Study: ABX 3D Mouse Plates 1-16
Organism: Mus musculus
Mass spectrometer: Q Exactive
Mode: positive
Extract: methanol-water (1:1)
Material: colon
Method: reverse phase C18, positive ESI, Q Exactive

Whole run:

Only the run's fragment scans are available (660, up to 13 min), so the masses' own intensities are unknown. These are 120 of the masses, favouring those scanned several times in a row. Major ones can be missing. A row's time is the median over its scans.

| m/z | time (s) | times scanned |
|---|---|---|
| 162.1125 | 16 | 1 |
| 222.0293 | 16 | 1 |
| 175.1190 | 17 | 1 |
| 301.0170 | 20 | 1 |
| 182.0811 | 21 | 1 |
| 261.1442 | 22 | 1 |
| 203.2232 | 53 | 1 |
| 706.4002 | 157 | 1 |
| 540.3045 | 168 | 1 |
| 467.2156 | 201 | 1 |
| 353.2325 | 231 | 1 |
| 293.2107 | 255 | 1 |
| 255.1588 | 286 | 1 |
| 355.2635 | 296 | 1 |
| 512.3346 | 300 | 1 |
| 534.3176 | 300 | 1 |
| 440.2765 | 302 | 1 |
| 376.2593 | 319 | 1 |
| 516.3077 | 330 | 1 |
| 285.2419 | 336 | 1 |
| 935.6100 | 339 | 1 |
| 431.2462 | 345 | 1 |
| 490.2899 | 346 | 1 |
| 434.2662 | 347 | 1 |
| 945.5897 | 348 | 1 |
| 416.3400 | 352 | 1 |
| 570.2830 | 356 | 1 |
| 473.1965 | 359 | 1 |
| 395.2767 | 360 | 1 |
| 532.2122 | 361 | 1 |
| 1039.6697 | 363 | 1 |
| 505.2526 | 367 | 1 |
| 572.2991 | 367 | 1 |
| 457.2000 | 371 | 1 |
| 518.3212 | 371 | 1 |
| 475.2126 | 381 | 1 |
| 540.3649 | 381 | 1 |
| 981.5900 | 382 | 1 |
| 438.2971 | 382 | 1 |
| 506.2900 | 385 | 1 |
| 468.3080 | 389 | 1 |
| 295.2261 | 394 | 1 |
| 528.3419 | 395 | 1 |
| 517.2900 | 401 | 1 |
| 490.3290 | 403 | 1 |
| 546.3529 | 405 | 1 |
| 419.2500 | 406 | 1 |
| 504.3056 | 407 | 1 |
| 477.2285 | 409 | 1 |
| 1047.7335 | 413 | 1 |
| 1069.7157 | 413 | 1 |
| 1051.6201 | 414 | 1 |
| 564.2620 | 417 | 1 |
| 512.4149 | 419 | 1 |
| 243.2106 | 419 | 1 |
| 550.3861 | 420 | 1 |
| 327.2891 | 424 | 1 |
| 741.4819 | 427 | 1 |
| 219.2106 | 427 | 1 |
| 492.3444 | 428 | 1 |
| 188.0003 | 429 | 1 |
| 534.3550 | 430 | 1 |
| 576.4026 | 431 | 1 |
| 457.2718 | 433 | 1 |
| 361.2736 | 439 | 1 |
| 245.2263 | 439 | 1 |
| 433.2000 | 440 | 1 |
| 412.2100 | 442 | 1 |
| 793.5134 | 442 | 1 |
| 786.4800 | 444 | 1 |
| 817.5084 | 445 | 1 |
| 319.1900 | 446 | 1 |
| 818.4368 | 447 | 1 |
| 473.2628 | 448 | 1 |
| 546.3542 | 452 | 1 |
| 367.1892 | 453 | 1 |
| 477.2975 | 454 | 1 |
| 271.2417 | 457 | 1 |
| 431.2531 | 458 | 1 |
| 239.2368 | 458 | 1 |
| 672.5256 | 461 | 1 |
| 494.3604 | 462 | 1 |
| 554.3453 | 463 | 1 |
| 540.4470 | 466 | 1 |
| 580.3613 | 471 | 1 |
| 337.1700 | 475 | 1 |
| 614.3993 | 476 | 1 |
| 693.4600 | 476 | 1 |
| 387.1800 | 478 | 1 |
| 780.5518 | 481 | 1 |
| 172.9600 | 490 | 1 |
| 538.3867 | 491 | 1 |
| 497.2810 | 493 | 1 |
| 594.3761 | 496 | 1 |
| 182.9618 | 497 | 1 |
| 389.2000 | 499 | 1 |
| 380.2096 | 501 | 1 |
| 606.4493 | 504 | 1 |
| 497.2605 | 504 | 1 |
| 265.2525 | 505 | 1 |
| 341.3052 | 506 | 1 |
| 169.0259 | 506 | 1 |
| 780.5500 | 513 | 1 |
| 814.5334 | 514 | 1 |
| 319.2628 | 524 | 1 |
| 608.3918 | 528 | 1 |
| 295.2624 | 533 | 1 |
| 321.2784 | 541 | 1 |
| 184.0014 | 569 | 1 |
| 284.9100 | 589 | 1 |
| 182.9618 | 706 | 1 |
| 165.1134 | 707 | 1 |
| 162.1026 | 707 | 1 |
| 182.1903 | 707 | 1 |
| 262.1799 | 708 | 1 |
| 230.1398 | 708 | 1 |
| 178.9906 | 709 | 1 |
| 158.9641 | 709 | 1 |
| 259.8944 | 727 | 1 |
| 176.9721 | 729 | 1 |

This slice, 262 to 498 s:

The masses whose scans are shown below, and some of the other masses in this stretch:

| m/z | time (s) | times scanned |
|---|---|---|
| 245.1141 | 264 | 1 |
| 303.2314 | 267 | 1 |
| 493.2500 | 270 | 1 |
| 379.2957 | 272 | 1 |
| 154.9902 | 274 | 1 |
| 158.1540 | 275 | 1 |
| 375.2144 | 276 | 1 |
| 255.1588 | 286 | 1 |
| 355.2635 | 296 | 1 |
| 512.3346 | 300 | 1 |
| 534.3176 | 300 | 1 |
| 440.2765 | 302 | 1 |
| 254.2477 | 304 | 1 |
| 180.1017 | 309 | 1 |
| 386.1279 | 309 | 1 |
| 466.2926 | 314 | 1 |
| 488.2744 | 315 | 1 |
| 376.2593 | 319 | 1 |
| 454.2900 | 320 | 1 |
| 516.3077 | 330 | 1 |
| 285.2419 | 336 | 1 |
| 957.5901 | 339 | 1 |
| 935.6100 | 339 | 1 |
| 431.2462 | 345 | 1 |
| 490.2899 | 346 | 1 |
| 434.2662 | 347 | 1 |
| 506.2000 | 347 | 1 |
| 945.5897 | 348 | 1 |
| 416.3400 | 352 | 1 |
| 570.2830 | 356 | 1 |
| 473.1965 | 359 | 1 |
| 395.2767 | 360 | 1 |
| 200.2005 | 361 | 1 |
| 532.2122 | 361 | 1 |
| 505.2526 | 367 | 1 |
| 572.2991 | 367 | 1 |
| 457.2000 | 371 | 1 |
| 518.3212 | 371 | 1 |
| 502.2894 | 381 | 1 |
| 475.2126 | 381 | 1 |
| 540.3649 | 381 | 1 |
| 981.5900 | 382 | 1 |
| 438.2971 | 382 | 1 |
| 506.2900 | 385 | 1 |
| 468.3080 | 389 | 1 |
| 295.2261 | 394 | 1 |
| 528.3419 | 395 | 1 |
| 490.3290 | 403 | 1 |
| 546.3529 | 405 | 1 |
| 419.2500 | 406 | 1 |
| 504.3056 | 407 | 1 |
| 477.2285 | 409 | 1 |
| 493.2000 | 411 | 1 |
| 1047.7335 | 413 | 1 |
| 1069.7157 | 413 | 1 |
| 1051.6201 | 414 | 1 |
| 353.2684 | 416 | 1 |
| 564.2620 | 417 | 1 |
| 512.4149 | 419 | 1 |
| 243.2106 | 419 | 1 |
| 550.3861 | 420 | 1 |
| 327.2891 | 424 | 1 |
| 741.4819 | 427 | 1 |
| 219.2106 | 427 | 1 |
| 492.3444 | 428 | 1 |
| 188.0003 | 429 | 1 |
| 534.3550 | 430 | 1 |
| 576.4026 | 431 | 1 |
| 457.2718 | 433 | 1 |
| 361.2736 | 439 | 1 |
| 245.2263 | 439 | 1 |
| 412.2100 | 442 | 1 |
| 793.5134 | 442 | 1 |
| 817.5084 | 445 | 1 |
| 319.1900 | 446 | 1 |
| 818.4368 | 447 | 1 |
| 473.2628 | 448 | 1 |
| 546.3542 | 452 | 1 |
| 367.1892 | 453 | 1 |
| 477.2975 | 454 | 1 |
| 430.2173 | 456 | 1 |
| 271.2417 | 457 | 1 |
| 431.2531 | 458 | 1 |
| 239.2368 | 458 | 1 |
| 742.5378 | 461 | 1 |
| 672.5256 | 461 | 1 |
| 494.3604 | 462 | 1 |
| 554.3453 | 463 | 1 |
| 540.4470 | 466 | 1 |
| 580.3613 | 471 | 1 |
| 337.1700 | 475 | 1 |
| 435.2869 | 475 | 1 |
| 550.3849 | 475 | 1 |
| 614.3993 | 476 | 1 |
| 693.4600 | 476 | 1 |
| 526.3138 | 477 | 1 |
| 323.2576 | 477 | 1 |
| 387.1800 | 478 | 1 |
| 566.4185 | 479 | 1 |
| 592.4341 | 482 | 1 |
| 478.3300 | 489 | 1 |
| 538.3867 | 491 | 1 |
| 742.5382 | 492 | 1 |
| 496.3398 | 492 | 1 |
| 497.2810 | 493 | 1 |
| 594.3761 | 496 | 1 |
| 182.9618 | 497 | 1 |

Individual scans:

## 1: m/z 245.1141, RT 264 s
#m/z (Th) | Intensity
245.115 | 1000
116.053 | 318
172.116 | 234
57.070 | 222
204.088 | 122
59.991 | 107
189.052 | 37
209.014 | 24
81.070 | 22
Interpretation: Ion formula probably C11H21N2S2+.
Peak formulas, by exact mass:
245.115 C11H21N2S2+ (precursor)
204.088 C9H18NS2+ loss of C2H3N
189.052 C7H13N2S2+ loss of C4H8
172.116 C9H18NS+ loss of C2H3NS
116.053 C5H10NS+ loss of C6H11NS
81.070 C6H9+ loss of C5H12N2S2
59.991 CH2NS+ loss of C10H19NS
57.070 C4H9+ loss of C7H12N2S2

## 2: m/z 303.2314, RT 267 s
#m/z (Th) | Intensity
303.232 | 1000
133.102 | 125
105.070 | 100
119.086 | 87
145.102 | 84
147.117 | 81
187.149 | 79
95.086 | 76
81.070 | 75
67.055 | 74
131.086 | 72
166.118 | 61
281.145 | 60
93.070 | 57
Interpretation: Ion formula C20H31O2+; adduct and structure open.
Peak formulas, by exact mass:
303.232 C20H31O2+ (precursor)
187.149 C14H19+ loss of C6H12O2
147.117 C11H15+ loss of C9H16O2
145.102 C11H13+ loss of C9H18O2
133.102 C10H13+ loss of C10H18O2
131.086 C10H11+ loss of C10H20O2
119.086 C9H11+ loss of C11H20O2
105.070 C8H9+ loss of C12H22O2
95.086 C7H11+
93.070 C7H9+
81.070 C6H9+
67.055 C5H7+

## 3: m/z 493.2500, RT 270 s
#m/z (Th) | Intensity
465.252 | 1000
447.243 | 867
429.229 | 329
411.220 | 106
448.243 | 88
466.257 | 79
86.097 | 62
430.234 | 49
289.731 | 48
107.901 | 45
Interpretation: Low-mass fragments fit 86.097 C5H12N+. Ranked ion formulas (unconfirmed): C32H33N2O3+, score 0.37. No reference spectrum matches.

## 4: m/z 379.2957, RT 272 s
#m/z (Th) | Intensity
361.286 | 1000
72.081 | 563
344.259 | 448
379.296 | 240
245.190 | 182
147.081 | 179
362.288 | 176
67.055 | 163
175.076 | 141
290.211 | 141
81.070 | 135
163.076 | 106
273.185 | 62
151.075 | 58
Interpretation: Likely formula C22H38N2O3 ([M+H]+, ion C22H39N2O3+).
Peak formulas, by exact mass:
379.296 C22H39N2O3+ (precursor)
361.286 C22H37N2O2+ loss of H2O
344.259 C22H34NO2+ loss of H2O + NH3
290.211 C18H28NO2+ loss of C4H11NO
245.190 C17H25O+ loss of C5H14N2O2
175.076 C11H11O2+
163.076 C10H11O2+
151.075 C9H11O2+
147.081 C10H11O+
81.070 C6H9+
72.081 C4H10N+
67.055 C5H7+

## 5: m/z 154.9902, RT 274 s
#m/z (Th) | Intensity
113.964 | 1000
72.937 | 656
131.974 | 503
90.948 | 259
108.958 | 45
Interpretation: Reads as inorganic or metal-containing ion.

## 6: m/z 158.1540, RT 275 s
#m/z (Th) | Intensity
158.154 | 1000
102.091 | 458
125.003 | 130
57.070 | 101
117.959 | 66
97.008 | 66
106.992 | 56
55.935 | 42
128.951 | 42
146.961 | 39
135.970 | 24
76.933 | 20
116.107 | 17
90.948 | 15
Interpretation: Likely formula C9H19NO ([M+H]+, ion C9H20NO+).
Peak formulas, by exact mass:
158.154 C9H20NO+ (precursor)
102.091 C5H12NO+ loss of C4H8
57.070 C4H9+ loss of C5H11NO
Chance of each structure for C9H19NO [M+H]+:
3-methyl-N-(2-methylpropyl)butanamide, CC(C)CNC(=O)CC(C)C: 0.06
N-(2-methylpropyl)pentanamide, CCCCC(=O)NCC(C)C: 0.06
N,N-dibutylformamide, CCCCN(C=O)CCCC: 0.05
not listed: 0.83

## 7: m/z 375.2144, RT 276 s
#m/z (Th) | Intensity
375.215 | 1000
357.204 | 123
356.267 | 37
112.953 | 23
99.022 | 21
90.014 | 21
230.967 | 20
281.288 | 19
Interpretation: Likely formula C20H32O5 ([M+Na]+, ion C20H32NaO5+).

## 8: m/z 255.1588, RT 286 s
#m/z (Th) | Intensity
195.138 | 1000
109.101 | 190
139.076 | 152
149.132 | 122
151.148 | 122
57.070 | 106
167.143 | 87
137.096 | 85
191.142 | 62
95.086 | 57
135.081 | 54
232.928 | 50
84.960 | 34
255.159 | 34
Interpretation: Likely formula C14H22O4 ([M+H]+, ion C14H23O4+).
Peak formulas, by exact mass:
255.159 C14H23O4+ (precursor)
195.138 C12H19O2+ loss of C2H4O2
191.142 C13H19O+ loss of CH2O2 + H2O
167.143 C11H19O+ loss of C3H4O3
151.148 C11H19+ loss of C3H4O4
149.132 C11H17+ loss of C3H6O4
139.076 C8H11O2+ loss of C6H12O2
137.096 C9H13O+ loss of C5H10O3
135.081 C9H11O+ loss of C5H12O3
109.101 C8H13+ loss of C6H10O4
95.086 C7H11+ loss of C7H12O4
57.070 C4H9+ loss of C10H14O4

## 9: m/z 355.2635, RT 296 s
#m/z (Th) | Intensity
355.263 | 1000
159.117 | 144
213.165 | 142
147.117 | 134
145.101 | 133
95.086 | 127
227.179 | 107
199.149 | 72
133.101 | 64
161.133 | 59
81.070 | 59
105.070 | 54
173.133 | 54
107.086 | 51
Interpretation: Ion formula C24H35O2+; adduct and structure open. Class: Steroids and steroid derivatives.
Peak formulas, by exact mass:
355.263 C24H35O2+ (precursor)
227.179 C17H23+ loss of C7H12O2
213.165 C16H21+ loss of C8H14O2
199.149 C15H19+ loss of C9H16O2
173.133 C13H17+ loss of C11H18O2
161.133 C12H17+ loss of C12H18O2
159.117 C12H15+ loss of C12H20O2
147.117 C11H15+
145.101 C11H13+
133.101 C10H13+
107.086 C8H11+
105.070 C8H9+
95.086 C7H11+
81.070 C6H9+

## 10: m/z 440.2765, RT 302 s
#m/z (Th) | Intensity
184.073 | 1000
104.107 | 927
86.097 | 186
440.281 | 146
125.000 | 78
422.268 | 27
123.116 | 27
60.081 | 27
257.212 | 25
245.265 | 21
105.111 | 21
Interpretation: lysophosphatidylcholine; LPC 12:0; C20H42NO7P; [M+H]+. Branching and the place of the chain on the backbone are not determined.
Peak formulas, by exact mass:
440.281 C20H43NO7P+ (precursor)
184.073 C5H15NO4P+
125.000 C2H6O4P+
104.107 C5H14NO+
86.097 C5H12N+

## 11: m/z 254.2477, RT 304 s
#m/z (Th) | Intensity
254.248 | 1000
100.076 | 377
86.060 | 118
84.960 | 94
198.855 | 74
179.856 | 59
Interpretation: Ion formula C16H32NO+; adduct and structure open.
Peak formulas, by exact mass:
254.248 C16H32NO+ (precursor)
100.076 C5H10NO+ loss of C11H22
86.060 C4H8NO+ loss of C12H24

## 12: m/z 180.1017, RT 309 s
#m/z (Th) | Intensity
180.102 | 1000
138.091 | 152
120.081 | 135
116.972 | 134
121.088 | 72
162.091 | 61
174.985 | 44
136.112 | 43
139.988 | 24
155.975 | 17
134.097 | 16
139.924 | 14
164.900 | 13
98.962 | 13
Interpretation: Ion formula C10H14NO2+; adduct and structure open.
Peak formulas, by exact mass:
180.102 C10H14NO2+ (precursor)
162.091 C10H12NO+ loss of H2O
138.091 C8H12NO+ loss of C2H2O
136.112 C9H14N+ loss of CO2
134.097 C9H12N+ loss of CH2O2
121.088 C8H11N+•
120.081 C8H10N+ loss of C2H4O2

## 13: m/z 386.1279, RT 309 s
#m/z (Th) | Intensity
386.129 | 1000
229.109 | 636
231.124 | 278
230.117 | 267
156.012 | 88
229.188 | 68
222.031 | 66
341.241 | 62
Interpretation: Likely formula C18H19N5O3S ([M+H]+, ion C18H20N5O3S+). Class: Benzene and substituted derivatives.
Peak formulas, by exact mass:
386.129 C18H20N5O3S+ (precursor)
231.124 C12H15N4O+ loss of C6H5NO2S
229.109 C12H13N4O+ loss of C6H7NO2S
156.012 C6H6NO2S+
Chance of each structure for C18H19N5O3S [M+H]+:
Nc1ccc(S(=O)(=O)Nc2nc3ccccc3nc2N2CCOCC2)cc1: 0.11
not listed: 0.89

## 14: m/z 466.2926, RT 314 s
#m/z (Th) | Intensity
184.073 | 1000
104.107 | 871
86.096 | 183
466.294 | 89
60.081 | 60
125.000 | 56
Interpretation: Lipid: LPC 14:1 (C22H44NO7P, [M+H]+).
Peak formulas, by exact mass:
466.294 C22H45NO7P+ (precursor)
184.073 C5H15NO4P+
125.000 C2H6O4P+
104.107 C5H14NO+
86.096 C5H12N+
60.081 C3H10N+

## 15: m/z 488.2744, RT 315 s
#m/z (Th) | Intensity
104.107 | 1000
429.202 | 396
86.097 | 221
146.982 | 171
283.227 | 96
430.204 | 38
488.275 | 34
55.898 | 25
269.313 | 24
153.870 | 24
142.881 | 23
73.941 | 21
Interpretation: Appears at about the same time as scan 14, and the two masses fit one molecule, C22H44NO7P, as [M+H]+ there and [M+Na]+ here. The ion is then C22H44NNaO7P+.
Peak formulas, by exact mass:
488.275 C22H44NNaO7P+ (precursor)
429.202 C19H35NaO7P+ loss of C3H9N
283.227 C17H31O3+
146.982 C2H5NaO4P+
104.107 C5H14NO+
86.097 C5H12N+

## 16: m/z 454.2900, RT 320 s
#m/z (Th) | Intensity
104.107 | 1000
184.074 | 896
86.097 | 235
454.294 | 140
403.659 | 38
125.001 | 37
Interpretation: LPC 13:0, C21H44NO7P, [M+H]+; lysophosphatidylcholine by its class-specific fragments.
Peak formulas, by exact mass:
454.294 C21H45NO7P+ (precursor)
184.074 C5H15NO4P+
104.107 C5H14NO+
86.097 C5H12N+

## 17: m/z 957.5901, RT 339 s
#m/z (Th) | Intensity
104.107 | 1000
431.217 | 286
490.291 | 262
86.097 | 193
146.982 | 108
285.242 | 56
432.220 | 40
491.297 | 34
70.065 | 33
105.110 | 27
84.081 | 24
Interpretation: Ion formula C44H92N2NaO14P2+; adduct and structure open. Class: Glycerophospholipids.
Peak formulas, by exact mass:
146.982 C2H5NaO4P+
104.107 C5H14NO+
86.097 C5H12N+

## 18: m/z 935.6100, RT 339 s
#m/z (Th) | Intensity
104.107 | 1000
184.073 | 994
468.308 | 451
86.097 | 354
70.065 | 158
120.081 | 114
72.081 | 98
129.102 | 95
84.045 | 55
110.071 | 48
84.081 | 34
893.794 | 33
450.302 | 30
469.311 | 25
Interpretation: Ion formula C44H93N2O14P2+; adduct and structure open. Class: Glycerophospholipids.
Peak formulas, by exact mass:
468.308 C22H47NO7P+
184.073 C5H15NO4P+
129.102 C6H13N2O+
120.081 C8H10N+
104.107 C5H14NO+
86.097 C5H12N+
84.045 C4H6NO+
72.081 C4H10N+
70.065 C4H8N+

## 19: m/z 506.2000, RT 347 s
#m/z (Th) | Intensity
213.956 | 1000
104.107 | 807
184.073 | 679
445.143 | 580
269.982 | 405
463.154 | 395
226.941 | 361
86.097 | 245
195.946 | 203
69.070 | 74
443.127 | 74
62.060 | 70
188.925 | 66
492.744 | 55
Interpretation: Low-mass fragments fit 104.107 C5H14NO+, 86.097 C5H12N+, 69.070 C5H9+, 62.060 C2H8NO+. Formula: undetermined. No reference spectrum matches.

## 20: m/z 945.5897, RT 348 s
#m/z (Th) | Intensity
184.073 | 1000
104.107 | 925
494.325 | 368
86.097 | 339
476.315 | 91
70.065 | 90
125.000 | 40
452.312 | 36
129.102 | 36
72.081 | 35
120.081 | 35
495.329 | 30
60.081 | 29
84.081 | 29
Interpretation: Low-mass fragments fit 104.107 C5H14NO+, 86.097 C5H12N+, 70.065 C4H8N+. Formula: undetermined. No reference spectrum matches.

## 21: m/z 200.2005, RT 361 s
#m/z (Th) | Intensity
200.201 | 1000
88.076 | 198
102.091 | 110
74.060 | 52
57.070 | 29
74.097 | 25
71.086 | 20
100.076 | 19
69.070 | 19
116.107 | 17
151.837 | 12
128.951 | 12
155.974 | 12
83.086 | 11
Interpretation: [M+H]+ of C12H25NO; probably Dodecanamide, CCCCCCCCCCCC(N)=O or a near isomer.
Peak formulas, by exact mass:
200.201 C12H26NO+ (precursor)
116.107 C6H14NO+ loss of C6H12
102.091 C5H12NO+ loss of C7H14
100.076 C5H10NO+ loss of C7H16
88.076 C4H10NO+ loss of C8H16
83.086 C6H11+ loss of C6H15NO
74.097 C4H12N+ loss of C8H14O
74.060 C3H8NO+ loss of C9H18
71.086 C5H11+ loss of C7H15NO
69.070 C5H9+ loss of C7H17NO
57.070 C4H9+ loss of C8H17NO

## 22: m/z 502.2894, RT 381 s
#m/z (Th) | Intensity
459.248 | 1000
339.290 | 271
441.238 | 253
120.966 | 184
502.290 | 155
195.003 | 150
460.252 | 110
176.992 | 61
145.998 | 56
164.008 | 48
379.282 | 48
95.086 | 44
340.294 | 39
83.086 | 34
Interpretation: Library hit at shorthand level: LPE 18:1 | C23H46NO7P | [M+Na]+. The chain is known only by its carbons and double bonds.
Peak formulas, by exact mass:
502.290 C23H46NNaO7P+ (precursor)
459.248 C21H41NaO7P+ loss of C2H5N
441.238 C21H39NaO6P+ loss of C2H7NO
379.282 C21H40NaO4+ loss of C2H6NO3P
339.290 C21H39O3+ loss of C2H7NNaO4P
195.003 C3H9NaO6P+
176.992 C3H7NaO5P+
164.008 C2H8NNaO4P+
145.998 C2H6NNaO3P+
95.086 C7H11+
83.086 C6H11+

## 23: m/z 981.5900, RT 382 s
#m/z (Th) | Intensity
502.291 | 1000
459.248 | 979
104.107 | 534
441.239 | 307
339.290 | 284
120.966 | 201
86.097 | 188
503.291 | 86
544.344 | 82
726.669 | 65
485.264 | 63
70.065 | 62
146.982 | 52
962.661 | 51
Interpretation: Appears at about the same time as scan 22, and together they fit one molecule, C23H46NO7P, as [M+Na]+ there and [2M+Na]+ here. Lipid LPE 18:1 (C23H46NO7P, [2M+Na]+); chains and positions are not fixed. Another ion of the same compound would help confirm this.
Peak formulas, by exact mass:
146.982 C2H5NaO4P+
104.107 C5H14NO+
86.097 C5H12N+
70.065 C4H8N+

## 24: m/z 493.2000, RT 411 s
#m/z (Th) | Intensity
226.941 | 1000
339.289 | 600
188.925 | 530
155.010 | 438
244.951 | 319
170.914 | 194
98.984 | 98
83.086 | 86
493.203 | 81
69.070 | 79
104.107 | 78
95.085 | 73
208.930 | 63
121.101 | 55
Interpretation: Low-mass fragments fit 121.101 C9H13+, 104.107 C5H14NO+, 95.085 C7H11+, 83.086 C6H11+, 69.070 C5H9+. Formula: undetermined. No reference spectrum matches.

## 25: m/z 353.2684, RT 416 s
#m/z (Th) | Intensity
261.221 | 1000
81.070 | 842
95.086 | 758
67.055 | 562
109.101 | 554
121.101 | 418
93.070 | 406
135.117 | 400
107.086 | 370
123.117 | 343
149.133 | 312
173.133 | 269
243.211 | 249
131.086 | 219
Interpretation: Lipid MG 18:3 (C21H36O4, [M+H]+); chains and positions are not fixed.
Peak formulas, by exact mass:
261.221 C18H29O+ loss of C3H8O3
243.211 C18H27+
173.133 C13H17+
149.133 C11H17+
135.117 C10H15+
131.086 C10H11+
123.117 C9H15+
121.101 C9H13+
109.101 C8H13+
107.086 C8H11+
95.086 C7H11+
93.070 C7H9+
81.070 C6H9+
67.055 C5H7+

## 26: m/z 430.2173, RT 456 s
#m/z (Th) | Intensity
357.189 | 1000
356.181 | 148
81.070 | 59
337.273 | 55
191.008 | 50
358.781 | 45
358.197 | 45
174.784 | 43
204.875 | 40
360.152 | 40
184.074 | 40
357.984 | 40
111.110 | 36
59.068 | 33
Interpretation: Low-mass fragments fit 81.070 C6H9+. Ranked ion formulas (unconfirmed): C19H32N3O8+, score 0.15. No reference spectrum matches.

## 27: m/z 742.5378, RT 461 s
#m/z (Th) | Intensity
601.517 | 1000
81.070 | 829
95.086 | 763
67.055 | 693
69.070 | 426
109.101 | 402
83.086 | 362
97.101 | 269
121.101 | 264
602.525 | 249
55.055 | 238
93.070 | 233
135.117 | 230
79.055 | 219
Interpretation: Ion formula C41H77NO8P+; adduct and structure open. Class: Glycerophospholipids.
Peak formulas, by exact mass:
602.525 C35H73NO4P+ loss of C6H4O4
601.517 C39H69O4+ loss of C2H8NO4P
135.117 C10H15+
121.101 C9H13+
109.101 C8H13+
97.101 C7H13+
95.086 C7H11+
93.070 C7H9+
83.086 C6H11+
81.070 C6H9+
79.055 C6H7+
69.070 C5H9+
67.055 C5H7+
55.055 C4H7+

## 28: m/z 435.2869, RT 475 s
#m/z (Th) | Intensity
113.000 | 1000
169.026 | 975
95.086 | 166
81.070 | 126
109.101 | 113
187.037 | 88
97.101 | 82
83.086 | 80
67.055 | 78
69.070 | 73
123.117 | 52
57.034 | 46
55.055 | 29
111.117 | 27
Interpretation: Likely formula C22H43O6P ([M+H]+, ion C22H44O6P+).
Peak formulas, by exact mass:
187.037 C4H12O6P+
169.026 C4H10O5P+
123.117 C9H15+
113.000 CH6O4P+
109.101 C8H13+
97.101 C7H13+
95.086 C7H11+
83.086 C6H11+
81.070 C6H9+
69.070 C5H9+
67.055 C5H7+
57.034 C3H5O+
Chance of each structure for C22H43O6P [M+H]+:
CCCCCCCCC=CCCCCCCC=COCC(O)COP(=O)(O)OC (in silico): 0.15
not listed: 0.85

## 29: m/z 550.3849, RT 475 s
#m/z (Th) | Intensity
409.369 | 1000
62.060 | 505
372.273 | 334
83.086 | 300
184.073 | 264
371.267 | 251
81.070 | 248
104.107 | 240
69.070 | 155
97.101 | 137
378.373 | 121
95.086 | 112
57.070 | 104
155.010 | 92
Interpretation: Ion formula C28H57NO7P+; adduct and structure open. Class: Glycerophospholipids.
Peak formulas, by exact mass:
409.369 C26H49O3+ loss of C2H8NO4P
378.373 C25H48NO+ loss of C3H9O6P
184.073 C5H15NO4P+
155.010 C3H8O5P+
104.107 C5H14NO+
97.101 C7H13+
95.086 C7H11+
83.086 C6H11+
81.070 C6H9+
69.070 C5H9+
62.060 C2H8NO+
57.070 C4H9+

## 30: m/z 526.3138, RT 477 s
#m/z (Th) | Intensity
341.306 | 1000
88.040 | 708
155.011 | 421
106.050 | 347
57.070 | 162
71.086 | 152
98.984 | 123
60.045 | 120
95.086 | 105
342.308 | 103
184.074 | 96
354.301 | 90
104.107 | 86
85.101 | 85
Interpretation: Lipid LPS 18:0 (C24H48NO9P, [M+H]+); chains and positions are not fixed.
Peak formulas, by exact mass:
354.301 C21H40NO3+ loss of C3H9O6P
341.306 C21H41O3+ loss of C3H8NO6P
184.074 C5H15NO4P+
155.011 C3H8O5P+
106.050 C3H8NO3+
104.107 C5H14NO+
98.984 H4O4P+
95.086 C7H11+
88.040 C3H6NO2+
85.101 C6H13+
71.086 C5H11+
60.045 C2H6NO+
57.070 C4H9+

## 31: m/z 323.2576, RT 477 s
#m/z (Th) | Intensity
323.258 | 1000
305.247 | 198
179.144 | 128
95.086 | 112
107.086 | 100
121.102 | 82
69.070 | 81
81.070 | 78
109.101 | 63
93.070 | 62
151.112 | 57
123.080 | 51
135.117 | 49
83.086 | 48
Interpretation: Likely formula C20H34O3 ([M+H]+, ion C20H35O3+). Class: Hydroxy acids and derivatives.
Peak formulas, by exact mass:
323.258 C20H35O3+ (precursor)
305.247 C20H33O2+ loss of H2O
179.144 C12H19O+ loss of C8H16O2
151.112 C10H15O+ loss of C10H20O2
135.117 C10H15+ loss of C10H20O3
123.080 C8H11O+
121.102 C9H13+
109.101 C8H13+
107.086 C8H11+
95.086 C7H11+
93.070 C7H9+
83.086 C6H11+
81.070 C6H9+
69.070 C5H9+
Chance of each structure for C20H34O3 [M+H]+:
CCCc1oc(CCCCCCCCCCC(=O)O)c(C)c1C: 0.19
CCCCCc1oc(CCCCCCCCC(=O)O)c(C)c1C: 0.10
not listed: 0.71

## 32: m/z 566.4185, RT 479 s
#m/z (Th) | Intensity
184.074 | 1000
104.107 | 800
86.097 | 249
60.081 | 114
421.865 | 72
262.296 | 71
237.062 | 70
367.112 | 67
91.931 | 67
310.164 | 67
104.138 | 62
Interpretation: Lipid: LPC 21:0 (C29H60NO7P, [M+H]+).
Peak formulas, by exact mass:
184.074 C5H15NO4P+
104.107 C5H14NO+
86.097 C5H12N+
60.081 C3H10N+

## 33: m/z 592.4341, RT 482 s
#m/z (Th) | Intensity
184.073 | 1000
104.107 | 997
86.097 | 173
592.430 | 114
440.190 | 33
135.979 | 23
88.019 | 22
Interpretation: [M+H]+ of LPC 23:1, C31H62NO7P (rule-based lipid annotation). The chain is known only by its carbons and double bonds.
Peak formulas, by exact mass:
592.430 C31H63NO7P+ (precursor)
184.073 C5H15NO4P+
104.107 C5H14NO+
86.097 C5H12N+

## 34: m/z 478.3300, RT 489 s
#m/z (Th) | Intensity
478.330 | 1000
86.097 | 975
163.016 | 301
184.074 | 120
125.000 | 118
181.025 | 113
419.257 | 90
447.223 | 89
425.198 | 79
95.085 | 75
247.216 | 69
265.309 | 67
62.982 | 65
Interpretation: Lipid LPC 16:0 (C24H50NO7P, [M+H-H2O]+); chains and positions are not fixed.
Peak formulas, by exact mass:
478.330 C24H49NO6P+ (precursor)
419.257 C21H40O6P+ loss of C3H9N
184.074 C5H15NO4P+
181.025 C5H10O5P+
163.016 C5H8O4P+
125.000 C2H6O4P+
95.085 C7H11+
86.097 C5H12N+

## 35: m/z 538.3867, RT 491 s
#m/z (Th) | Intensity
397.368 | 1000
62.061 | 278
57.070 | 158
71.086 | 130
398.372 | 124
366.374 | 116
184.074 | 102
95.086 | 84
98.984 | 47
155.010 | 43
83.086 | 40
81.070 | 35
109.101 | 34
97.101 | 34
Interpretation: Ion formula C27H57NO7P+; adduct and structure open. Class: Glycerophospholipids.
Peak formulas, by exact mass:
397.368 C25H49O3+ loss of C2H8NO4P
366.374 C24H48NO+ loss of C3H9O6P
184.074 C5H15NO4P+
155.010 C3H8O5P+
98.984 H4O4P+
95.086 C7H11+
71.086 C5H11+
62.061 C2H8NO+
57.070 C4H9+

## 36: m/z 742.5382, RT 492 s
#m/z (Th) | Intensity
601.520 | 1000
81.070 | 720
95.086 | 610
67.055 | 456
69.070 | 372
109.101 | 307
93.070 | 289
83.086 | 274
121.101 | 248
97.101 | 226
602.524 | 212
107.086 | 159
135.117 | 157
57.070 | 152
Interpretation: Ion formula C41H77NO8P+; adduct and structure open.
Peak formulas, by exact mass:
601.520 C39H69O4+ loss of C2H8NO4P
135.117 C10H15+
121.101 C9H13+
109.101 C8H13+
107.086 C8H11+
97.101 C7H13+
95.086 C7H11+
93.070 C7H9+
83.086 C6H11+
81.070 C6H9+
69.070 C5H9+
67.055 C5H7+
57.070 C4H9+

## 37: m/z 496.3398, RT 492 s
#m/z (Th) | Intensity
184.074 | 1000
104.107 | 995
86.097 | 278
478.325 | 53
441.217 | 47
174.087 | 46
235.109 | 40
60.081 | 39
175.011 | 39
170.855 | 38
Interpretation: Lipid: LPC 16:0 (C24H50NO7P, [M+H]+).
Peak formulas, by exact mass:
235.109 C10H20O4P+
184.074 C5H15NO4P+
104.107 C5H14NO+
86.097 C5H12N+

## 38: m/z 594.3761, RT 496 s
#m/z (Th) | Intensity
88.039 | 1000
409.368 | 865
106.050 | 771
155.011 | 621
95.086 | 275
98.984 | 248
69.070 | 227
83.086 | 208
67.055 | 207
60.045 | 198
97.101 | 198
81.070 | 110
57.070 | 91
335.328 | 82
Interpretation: Likely formula C29H56NO9P ([M+H]+, ion C29H57NO9P+).
Peak formulas, by exact mass:
409.368 C26H49O3+ loss of C3H8NO6P
155.011 C3H8O5P+
106.050 C3H8NO3+
98.984 H4O4P+
97.101 C7H13+
95.086 C7H11+
88.039 C3H6NO2+
83.086 C6H11+
81.070 C6H9+
69.070 C5H9+
67.055 C5H7+
60.045 C2H6NO+
57.070 C4H9+

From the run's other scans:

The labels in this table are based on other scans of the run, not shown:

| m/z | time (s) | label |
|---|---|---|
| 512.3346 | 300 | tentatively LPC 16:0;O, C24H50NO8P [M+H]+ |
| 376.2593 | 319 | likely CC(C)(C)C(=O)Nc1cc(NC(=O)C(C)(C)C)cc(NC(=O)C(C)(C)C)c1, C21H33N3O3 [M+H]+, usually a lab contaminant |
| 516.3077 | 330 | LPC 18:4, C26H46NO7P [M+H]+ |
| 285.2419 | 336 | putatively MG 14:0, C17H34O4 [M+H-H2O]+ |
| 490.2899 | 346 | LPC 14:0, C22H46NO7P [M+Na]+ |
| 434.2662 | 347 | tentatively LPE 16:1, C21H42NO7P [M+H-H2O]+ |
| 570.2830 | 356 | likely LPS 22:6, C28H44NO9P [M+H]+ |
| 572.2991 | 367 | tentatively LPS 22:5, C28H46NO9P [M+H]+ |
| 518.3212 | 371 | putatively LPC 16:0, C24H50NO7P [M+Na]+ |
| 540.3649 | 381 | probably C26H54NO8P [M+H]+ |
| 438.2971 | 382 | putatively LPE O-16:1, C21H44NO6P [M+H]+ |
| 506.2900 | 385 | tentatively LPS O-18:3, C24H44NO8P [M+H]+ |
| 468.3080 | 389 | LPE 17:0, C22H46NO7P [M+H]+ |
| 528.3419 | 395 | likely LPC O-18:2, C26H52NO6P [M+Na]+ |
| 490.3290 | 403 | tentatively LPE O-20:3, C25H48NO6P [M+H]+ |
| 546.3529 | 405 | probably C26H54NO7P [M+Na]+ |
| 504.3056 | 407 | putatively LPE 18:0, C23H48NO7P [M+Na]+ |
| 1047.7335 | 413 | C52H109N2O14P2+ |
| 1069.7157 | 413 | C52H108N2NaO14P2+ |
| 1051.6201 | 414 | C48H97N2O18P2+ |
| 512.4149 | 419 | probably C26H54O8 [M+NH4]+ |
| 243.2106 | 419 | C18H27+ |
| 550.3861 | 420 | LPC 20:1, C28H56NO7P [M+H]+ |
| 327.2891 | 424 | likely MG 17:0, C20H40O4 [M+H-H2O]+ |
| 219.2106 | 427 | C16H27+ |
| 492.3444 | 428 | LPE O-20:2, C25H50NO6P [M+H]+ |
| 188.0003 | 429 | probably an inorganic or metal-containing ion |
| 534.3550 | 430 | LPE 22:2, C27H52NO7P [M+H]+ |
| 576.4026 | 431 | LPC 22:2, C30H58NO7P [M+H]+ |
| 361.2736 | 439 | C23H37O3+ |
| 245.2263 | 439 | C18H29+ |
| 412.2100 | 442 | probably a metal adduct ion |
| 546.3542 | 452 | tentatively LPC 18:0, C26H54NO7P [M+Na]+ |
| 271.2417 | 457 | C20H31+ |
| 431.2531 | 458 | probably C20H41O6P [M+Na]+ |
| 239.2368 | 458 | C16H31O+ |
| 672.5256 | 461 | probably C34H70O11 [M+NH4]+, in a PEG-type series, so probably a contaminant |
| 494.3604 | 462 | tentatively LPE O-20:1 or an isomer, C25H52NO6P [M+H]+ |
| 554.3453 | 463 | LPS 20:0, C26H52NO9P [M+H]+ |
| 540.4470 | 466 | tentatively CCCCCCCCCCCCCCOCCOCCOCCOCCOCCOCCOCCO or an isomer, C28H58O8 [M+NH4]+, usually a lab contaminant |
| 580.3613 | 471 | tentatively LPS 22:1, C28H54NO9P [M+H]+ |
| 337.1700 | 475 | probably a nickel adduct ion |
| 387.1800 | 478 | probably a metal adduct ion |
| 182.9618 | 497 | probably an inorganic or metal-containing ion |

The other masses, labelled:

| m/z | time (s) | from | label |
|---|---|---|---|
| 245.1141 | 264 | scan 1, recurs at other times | tentatively C11H21N2S2+ (perhaps background, or a peak's tail) |
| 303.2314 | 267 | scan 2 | C20H31O2+ |
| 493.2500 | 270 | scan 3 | no label |
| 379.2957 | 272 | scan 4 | probably C22H38N2O3 [M+H]+ |
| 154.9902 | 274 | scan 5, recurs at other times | probably an inorganic or metal-containing ion (perhaps background, or a peak's tail) |
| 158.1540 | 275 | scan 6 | probably C9H19NO [M+H]+ |
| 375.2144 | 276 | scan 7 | probably C20H32O5 [M+Na]+ |
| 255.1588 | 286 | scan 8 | probably C14H22O4 [M+H]+ |
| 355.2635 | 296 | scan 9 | C24H35O2+ |
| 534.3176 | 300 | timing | probably [M+Na]+ of the molecule that gives 512.3346 (tentatively LPC 16:0;O) |
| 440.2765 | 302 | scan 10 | LPC 12:0, C20H42NO7P [M+H]+ |
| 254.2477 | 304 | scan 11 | C16H32NO+ |
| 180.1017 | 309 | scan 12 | C10H14NO2+ |
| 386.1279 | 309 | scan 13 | probably C18H19N5O3S [M+H]+ |
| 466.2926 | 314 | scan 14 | LPC 14:1, C22H44NO7P [M+H]+ |
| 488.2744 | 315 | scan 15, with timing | probably [M+Na]+ of the molecule that gives 466.2926 (LPC 14:1) |
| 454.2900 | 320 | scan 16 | LPC 13:0, C21H44NO7P [M+H]+ |
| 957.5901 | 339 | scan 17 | C44H92N2NaO14P2+ |
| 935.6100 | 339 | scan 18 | C44H93N2O14P2+ |
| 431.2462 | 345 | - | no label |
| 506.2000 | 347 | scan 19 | no label |
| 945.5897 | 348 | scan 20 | no label |
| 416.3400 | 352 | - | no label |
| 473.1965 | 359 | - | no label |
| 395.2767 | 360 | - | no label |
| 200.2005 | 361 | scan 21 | likely Dodecanamide or an isomer, C12H25NO [M+H]+, usually a lab contaminant |
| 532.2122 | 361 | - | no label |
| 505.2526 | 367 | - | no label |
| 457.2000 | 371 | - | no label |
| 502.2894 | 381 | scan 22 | putatively LPE 18:1, C23H46NO7P [M+Na]+ |
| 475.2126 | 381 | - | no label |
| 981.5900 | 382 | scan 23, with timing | probably [2M+Na]+ of the molecule that gives 502.2894 (putatively LPE 18:1) |
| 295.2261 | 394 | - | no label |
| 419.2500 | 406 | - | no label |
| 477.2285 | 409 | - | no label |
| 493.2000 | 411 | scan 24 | no label |
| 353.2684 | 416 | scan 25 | MG 18:3, C21H36O4 [M+H]+ |
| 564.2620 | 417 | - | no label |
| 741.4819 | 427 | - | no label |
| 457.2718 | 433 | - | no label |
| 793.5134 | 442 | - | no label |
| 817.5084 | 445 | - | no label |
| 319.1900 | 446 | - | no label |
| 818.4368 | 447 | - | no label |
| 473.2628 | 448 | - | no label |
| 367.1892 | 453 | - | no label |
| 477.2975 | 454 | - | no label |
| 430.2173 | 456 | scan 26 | no label |
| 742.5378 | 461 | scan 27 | C41H77NO8P+ |
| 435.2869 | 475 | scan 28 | probably C22H43O6P [M+H]+ |
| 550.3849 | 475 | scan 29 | C28H57NO7P+ |
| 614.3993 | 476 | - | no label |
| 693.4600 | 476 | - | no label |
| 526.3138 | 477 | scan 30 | LPS 18:0, C24H48NO9P [M+H]+ |
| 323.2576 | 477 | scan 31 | probably C20H34O3 [M+H]+ |
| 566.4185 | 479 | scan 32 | LPC 21:0, C29H60NO7P [M+H]+ |
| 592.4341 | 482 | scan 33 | LPC 23:1, C31H62NO7P [M+H]+ |
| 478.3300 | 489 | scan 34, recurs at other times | LPC 16:0, C24H50NO7P [M+H-H2O]+ (perhaps background, or a peak's tail) |
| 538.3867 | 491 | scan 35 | C27H57NO7P+ |
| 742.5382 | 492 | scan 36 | C41H77NO8P+ |
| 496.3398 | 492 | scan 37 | LPC 16:0, C24H50NO7P [M+H]+ |
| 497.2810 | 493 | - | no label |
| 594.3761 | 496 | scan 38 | probably C29H56NO9P [M+H]+ |

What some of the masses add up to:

- At 300 s, 2 masses probably come from one molecule, tentatively LPC 16:0;O (C24H50NO8P): 512.3346 [M+H]+ and 534.3176 [M+Na]+.
- At 314 s, 2 masses probably come from one molecule, LPC 14:1 (C22H44NO7P): 466.2926 [M+H]+ and 488.2744 [M+Na]+.
- At 381 s, 2 masses probably come from one molecule, putatively LPE 18:1 (C23H46NO7P): 502.2894 [M+Na]+ and 981.5900 [2M+Na]+.